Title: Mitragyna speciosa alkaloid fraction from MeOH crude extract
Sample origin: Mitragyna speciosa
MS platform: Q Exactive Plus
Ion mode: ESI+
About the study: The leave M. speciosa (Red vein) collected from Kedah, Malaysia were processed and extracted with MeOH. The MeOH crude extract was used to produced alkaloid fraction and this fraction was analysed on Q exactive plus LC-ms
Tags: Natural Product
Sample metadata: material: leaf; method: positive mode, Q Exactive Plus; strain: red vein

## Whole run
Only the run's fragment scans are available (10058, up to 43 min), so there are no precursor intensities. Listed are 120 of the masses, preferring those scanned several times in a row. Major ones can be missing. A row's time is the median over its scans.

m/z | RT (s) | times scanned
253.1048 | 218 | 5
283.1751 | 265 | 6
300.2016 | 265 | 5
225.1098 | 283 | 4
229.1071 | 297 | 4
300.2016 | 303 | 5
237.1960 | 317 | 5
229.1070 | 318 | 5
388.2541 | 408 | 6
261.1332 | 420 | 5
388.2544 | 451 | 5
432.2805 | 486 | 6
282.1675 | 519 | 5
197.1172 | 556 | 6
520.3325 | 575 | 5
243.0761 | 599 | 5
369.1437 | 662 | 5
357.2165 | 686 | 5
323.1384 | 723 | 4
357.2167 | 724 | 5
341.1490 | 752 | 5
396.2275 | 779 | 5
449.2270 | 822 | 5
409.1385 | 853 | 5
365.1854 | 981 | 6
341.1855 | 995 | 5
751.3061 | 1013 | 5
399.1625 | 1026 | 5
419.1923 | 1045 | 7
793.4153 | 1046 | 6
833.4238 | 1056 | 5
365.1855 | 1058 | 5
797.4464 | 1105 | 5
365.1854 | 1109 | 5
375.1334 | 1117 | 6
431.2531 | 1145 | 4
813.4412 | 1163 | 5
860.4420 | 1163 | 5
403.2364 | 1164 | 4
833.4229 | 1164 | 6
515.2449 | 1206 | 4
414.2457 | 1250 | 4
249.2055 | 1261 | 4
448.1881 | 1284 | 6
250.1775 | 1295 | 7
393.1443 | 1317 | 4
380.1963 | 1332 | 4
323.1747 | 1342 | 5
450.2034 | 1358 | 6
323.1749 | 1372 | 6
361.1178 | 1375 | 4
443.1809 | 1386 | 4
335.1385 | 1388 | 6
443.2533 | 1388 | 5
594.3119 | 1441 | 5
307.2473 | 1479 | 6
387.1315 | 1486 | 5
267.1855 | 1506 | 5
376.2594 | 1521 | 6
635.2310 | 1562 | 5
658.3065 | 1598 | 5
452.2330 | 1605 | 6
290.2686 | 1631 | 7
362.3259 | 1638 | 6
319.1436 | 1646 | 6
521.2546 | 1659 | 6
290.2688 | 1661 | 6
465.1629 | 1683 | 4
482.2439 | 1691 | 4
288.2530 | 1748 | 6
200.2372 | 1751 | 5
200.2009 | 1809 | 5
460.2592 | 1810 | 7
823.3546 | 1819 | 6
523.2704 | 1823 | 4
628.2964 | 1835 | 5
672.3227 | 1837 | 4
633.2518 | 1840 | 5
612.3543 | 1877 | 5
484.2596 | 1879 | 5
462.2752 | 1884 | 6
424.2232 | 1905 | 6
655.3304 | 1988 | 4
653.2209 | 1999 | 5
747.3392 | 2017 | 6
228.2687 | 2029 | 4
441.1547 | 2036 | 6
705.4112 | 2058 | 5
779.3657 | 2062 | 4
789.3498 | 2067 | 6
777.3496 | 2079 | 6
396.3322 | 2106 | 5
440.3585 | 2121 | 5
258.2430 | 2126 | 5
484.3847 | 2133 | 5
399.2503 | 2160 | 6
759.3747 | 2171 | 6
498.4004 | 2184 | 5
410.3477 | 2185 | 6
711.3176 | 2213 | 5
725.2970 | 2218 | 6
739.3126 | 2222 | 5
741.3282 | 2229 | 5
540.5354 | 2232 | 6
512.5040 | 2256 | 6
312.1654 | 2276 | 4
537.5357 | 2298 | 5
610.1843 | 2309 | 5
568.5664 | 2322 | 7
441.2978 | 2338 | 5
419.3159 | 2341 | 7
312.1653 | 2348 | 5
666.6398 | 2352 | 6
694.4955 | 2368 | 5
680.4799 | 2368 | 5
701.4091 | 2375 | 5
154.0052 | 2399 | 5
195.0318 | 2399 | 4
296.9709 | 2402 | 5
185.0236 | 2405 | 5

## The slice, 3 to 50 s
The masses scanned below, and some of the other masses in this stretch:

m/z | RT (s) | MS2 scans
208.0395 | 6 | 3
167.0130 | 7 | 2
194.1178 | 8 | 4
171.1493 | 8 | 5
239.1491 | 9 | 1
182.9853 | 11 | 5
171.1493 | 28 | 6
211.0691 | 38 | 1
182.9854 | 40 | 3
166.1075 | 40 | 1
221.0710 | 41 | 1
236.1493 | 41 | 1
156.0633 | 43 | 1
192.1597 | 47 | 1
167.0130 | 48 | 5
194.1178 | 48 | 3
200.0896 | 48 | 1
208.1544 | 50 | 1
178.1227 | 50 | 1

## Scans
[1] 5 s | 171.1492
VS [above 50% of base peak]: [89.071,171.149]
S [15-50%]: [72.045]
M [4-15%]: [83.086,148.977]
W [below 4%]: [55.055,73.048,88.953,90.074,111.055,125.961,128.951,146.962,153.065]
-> C9H19N2O+; most likely C9H18N2O as [M+H]+. No structure assigned. Confidence 0.89.
Possible structures for C9H18N2O [M+H]+ (probability):
3-Cyclohexyl-1,1-dimethylurea, CN(C)C(=O)NC1CCCCC1: 0.14
other: 0.86
Assigned peaks:
55.055 C4H7+ loss of C5H12N2O
72.045 C3H6NO+ loss of C6H13N
83.086 C6H11+ loss of C3H8N2O
89.071 C3H9N2O+ loss of C6H10
171.149 C9H19N2O+ (precursor)

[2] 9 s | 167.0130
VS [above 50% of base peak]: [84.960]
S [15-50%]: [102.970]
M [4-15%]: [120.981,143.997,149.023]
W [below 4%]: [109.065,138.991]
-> Reads as inorganic or metal-containing ion. Confidence 0.80.

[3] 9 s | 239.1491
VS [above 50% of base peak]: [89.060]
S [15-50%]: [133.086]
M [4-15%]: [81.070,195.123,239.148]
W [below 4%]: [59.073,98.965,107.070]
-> Likely pentaethylene glycol, OCCOCCOCCOCCOCCO or a close isomer (C10H22O6, [M+H]+). Confidence 0.81. Likely class: Organooxygen compounds.
Possible structures for C10H22O6 [M+H]+ (probability):
pentaethylene glycol, OCCOCCOCCOCCOCCO: 0.45
other: 0.55
Assigned peaks:
81.070 C6H9+
89.060 C4H9O2+ loss of C6H14O4
133.086 C6H13O3+ loss of C4H10O3
195.123 C8H19O5+ loss of C2H4O
239.148 C10H23O6+ (precursor)

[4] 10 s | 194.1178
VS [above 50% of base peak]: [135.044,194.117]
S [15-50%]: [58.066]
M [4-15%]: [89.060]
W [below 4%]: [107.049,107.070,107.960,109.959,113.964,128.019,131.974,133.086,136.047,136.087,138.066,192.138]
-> Composition C11H16NO2+; not identified further. Confidence 1.00.
Possible structures for C11H16NO2 [M]+ (probability):
(4-carboxyphenyl)methyl-trimethylazanium, C[N+](C)(C)Cc1ccc(C(=O)O)cc1: 0.15
other: 0.85
Assigned peaks:
58.066 C3H8N+ loss of C8H8O2
107.049 C7H7O+ loss of C4H9NO
135.044 C8H7O2+ loss of C3H9N
194.117 C11H16NO2+ (precursor)

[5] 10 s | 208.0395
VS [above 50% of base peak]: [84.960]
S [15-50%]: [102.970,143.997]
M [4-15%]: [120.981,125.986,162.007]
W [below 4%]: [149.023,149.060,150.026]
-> Likely calcium adduct ion: CaC7H10N3O2+. Confidence 0.80.

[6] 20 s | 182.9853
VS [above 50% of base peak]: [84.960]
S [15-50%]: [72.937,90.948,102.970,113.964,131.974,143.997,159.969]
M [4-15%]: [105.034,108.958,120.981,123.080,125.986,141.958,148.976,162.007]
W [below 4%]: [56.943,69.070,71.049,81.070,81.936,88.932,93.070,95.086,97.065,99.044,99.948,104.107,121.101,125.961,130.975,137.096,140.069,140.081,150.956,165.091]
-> Reads as inorganic or metal-containing ion. Confidence 0.80.

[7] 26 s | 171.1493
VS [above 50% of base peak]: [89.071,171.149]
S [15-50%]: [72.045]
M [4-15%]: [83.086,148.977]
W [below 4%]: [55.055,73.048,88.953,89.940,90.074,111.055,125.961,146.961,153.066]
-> C9H19N2O+; most likely C9H18N2O as [M+H]+. No structure assigned. Confidence 0.89.
Possible structures for C9H18N2O [M+H]+ (probability):
3-Cyclohexyl-1,1-dimethylurea, CN(C)C(=O)NC1CCCCC1: 0.14
other: 0.86
Assigned peaks:
55.055 C4H7+ loss of C5H12N2O
72.045 C3H6NO+ loss of C6H13N
83.086 C6H11+ loss of C3H8N2O
89.071 C3H9N2O+ loss of C6H10
171.149 C9H19N2O+ (precursor)

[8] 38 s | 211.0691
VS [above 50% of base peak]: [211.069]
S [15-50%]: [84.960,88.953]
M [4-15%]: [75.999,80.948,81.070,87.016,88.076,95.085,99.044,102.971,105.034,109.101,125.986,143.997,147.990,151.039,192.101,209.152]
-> By mass alone: 88.076 C4H10NO+. Formula: undetermined. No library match.

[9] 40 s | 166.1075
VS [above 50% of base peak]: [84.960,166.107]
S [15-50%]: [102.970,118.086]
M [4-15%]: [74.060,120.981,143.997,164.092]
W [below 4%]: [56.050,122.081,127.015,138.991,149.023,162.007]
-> Best ion formula, uncertain: C6H16NO4+. The call may need more than this one scan. Much of the strong signal is not assigned to this ion.

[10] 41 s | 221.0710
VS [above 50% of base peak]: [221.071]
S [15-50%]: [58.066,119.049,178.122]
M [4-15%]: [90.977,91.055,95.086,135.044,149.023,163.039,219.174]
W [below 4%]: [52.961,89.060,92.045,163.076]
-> By mass alone: 95.086 C7H11+, 91.055 C7H7+, 58.066 C3H8N+. Formula: undetermined. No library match.

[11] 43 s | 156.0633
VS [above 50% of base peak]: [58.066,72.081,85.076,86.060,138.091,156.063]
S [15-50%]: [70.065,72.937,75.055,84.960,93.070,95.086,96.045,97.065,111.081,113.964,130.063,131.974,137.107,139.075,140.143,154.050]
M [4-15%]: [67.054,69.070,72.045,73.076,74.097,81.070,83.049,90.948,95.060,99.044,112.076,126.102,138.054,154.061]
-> By mass alone: 86.060 C4H8NO+, 75.055 C2H7N2O+, 72.081 C4H10N+, 72.045 C3H6NO+, 70.065 C4H8N+, 58.066 C3H8N+. Formula: undetermined. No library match.

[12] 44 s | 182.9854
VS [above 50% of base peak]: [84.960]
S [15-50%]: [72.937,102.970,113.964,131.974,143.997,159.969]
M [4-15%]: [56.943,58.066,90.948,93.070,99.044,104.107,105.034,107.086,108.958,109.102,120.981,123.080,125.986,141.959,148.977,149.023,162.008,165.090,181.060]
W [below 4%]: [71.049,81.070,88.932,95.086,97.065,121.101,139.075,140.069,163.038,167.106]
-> Reads as inorganic or metal-containing ion. Confidence 0.80.

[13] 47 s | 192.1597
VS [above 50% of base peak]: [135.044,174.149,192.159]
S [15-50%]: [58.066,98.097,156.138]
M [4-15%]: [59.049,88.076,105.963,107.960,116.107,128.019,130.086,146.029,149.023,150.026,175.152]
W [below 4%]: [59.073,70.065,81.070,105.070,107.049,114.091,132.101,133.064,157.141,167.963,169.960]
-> Tentatively Triisopropanolamine, CC(O)CN(CC(C)O)CC(C)O (C9H21NO3, [M+H]+). Confidence 0.60.
Possible structures for C9H21NO3 [M+H]+ (probability):
Triisopropanolamine, CC(O)CN(CC(C)O)CC(C)O: 0.60
other: 0.40
Assigned peaks:
58.066 C3H8N+ loss of C6H14O3
59.049 C3H7O+ loss of C6H15NO2
88.076 C4H10NO+ loss of C5H12O2
98.097 C6H12N+
116.107 C6H14NO+ loss of C3H8O2
130.086 C6H12NO2+
156.138 C9H18NO+ loss of 2 H2O
174.149 C9H20NO2+ loss of H2O
192.159 C9H22NO3+ (precursor)

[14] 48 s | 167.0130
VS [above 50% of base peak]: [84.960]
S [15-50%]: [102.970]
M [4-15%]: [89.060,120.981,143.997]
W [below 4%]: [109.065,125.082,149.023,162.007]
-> Reads as inorganic or metal-containing ion. Confidence 0.80.

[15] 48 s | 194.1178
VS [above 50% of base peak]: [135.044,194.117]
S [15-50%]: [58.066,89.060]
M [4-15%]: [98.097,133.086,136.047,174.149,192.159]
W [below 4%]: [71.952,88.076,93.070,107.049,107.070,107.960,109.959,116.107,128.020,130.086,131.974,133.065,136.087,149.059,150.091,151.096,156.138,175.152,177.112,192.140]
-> Composition C11H16NO2+; not identified further. Confidence 1.00.
Possible structures for C11H16NO2 [M]+ (probability):
(4-carboxyphenyl)methyl-trimethylazanium, C[N+](C)(C)Cc1ccc(C(=O)O)cc1: 0.15
other: 0.85
Assigned peaks:
58.066 C3H8N+ loss of C8H8O2
98.097 C6H12N+ loss of C5H4O2
107.049 C7H7O+ loss of C4H9NO
130.086 C6H12NO2+ loss of C5H4
135.044 C8H7O2+ loss of C3H9N
194.117 C11H16NO2+ (precursor)

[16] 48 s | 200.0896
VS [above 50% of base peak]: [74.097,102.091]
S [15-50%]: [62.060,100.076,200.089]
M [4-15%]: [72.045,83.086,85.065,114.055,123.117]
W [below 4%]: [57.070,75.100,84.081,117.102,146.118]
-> By mass alone: 85.065 C5H9O+, 74.097 C4H12N+, 72.045 C3H6NO+, 62.060 C2H8NO+. Formula: undetermined. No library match.

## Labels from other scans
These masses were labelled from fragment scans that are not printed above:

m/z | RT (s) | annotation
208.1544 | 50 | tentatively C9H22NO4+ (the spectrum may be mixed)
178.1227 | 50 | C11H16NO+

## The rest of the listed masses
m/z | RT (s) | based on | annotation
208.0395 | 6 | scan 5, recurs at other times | probably a calcium adduct ion (perhaps background, or a peak's tail)
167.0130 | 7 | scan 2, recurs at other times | probably an inorganic or metal-containing ion (perhaps background, or a peak's tail)
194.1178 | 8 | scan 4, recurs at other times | C11H16NO2+ (perhaps background, or a peak's tail)
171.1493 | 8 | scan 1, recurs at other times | probably C9H18N2O [M+H]+ (perhaps background, or a peak's tail)
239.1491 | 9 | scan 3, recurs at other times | likely pentaethylene glycol or an isomer, C10H22O6 [M+H]+, usually a lab contaminant (perhaps background, or a peak's tail)
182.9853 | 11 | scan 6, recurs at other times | probably an inorganic or metal-containing ion (perhaps background, or a peak's tail)
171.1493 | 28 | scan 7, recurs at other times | probably C9H18N2O [M+H]+ (perhaps background, or a peak's tail)
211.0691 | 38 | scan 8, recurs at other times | unknown (perhaps background, or a peak's tail)
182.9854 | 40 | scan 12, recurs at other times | probably an inorganic or metal-containing ion (perhaps background, or a peak's tail)
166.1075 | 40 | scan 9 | tentatively C6H16NO4+ (the spectrum may be mixed)
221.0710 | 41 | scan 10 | unknown
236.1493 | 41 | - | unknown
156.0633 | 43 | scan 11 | unknown
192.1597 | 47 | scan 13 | tentatively Triisopropanolamine, C9H21NO3 [M+H]+, usually a lab contaminant
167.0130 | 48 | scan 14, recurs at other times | probably an inorganic or metal-containing ion (perhaps background, or a peak's tail)
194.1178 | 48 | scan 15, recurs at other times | C11H16NO2+ (perhaps background, or a peak's tail)
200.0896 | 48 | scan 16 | unknown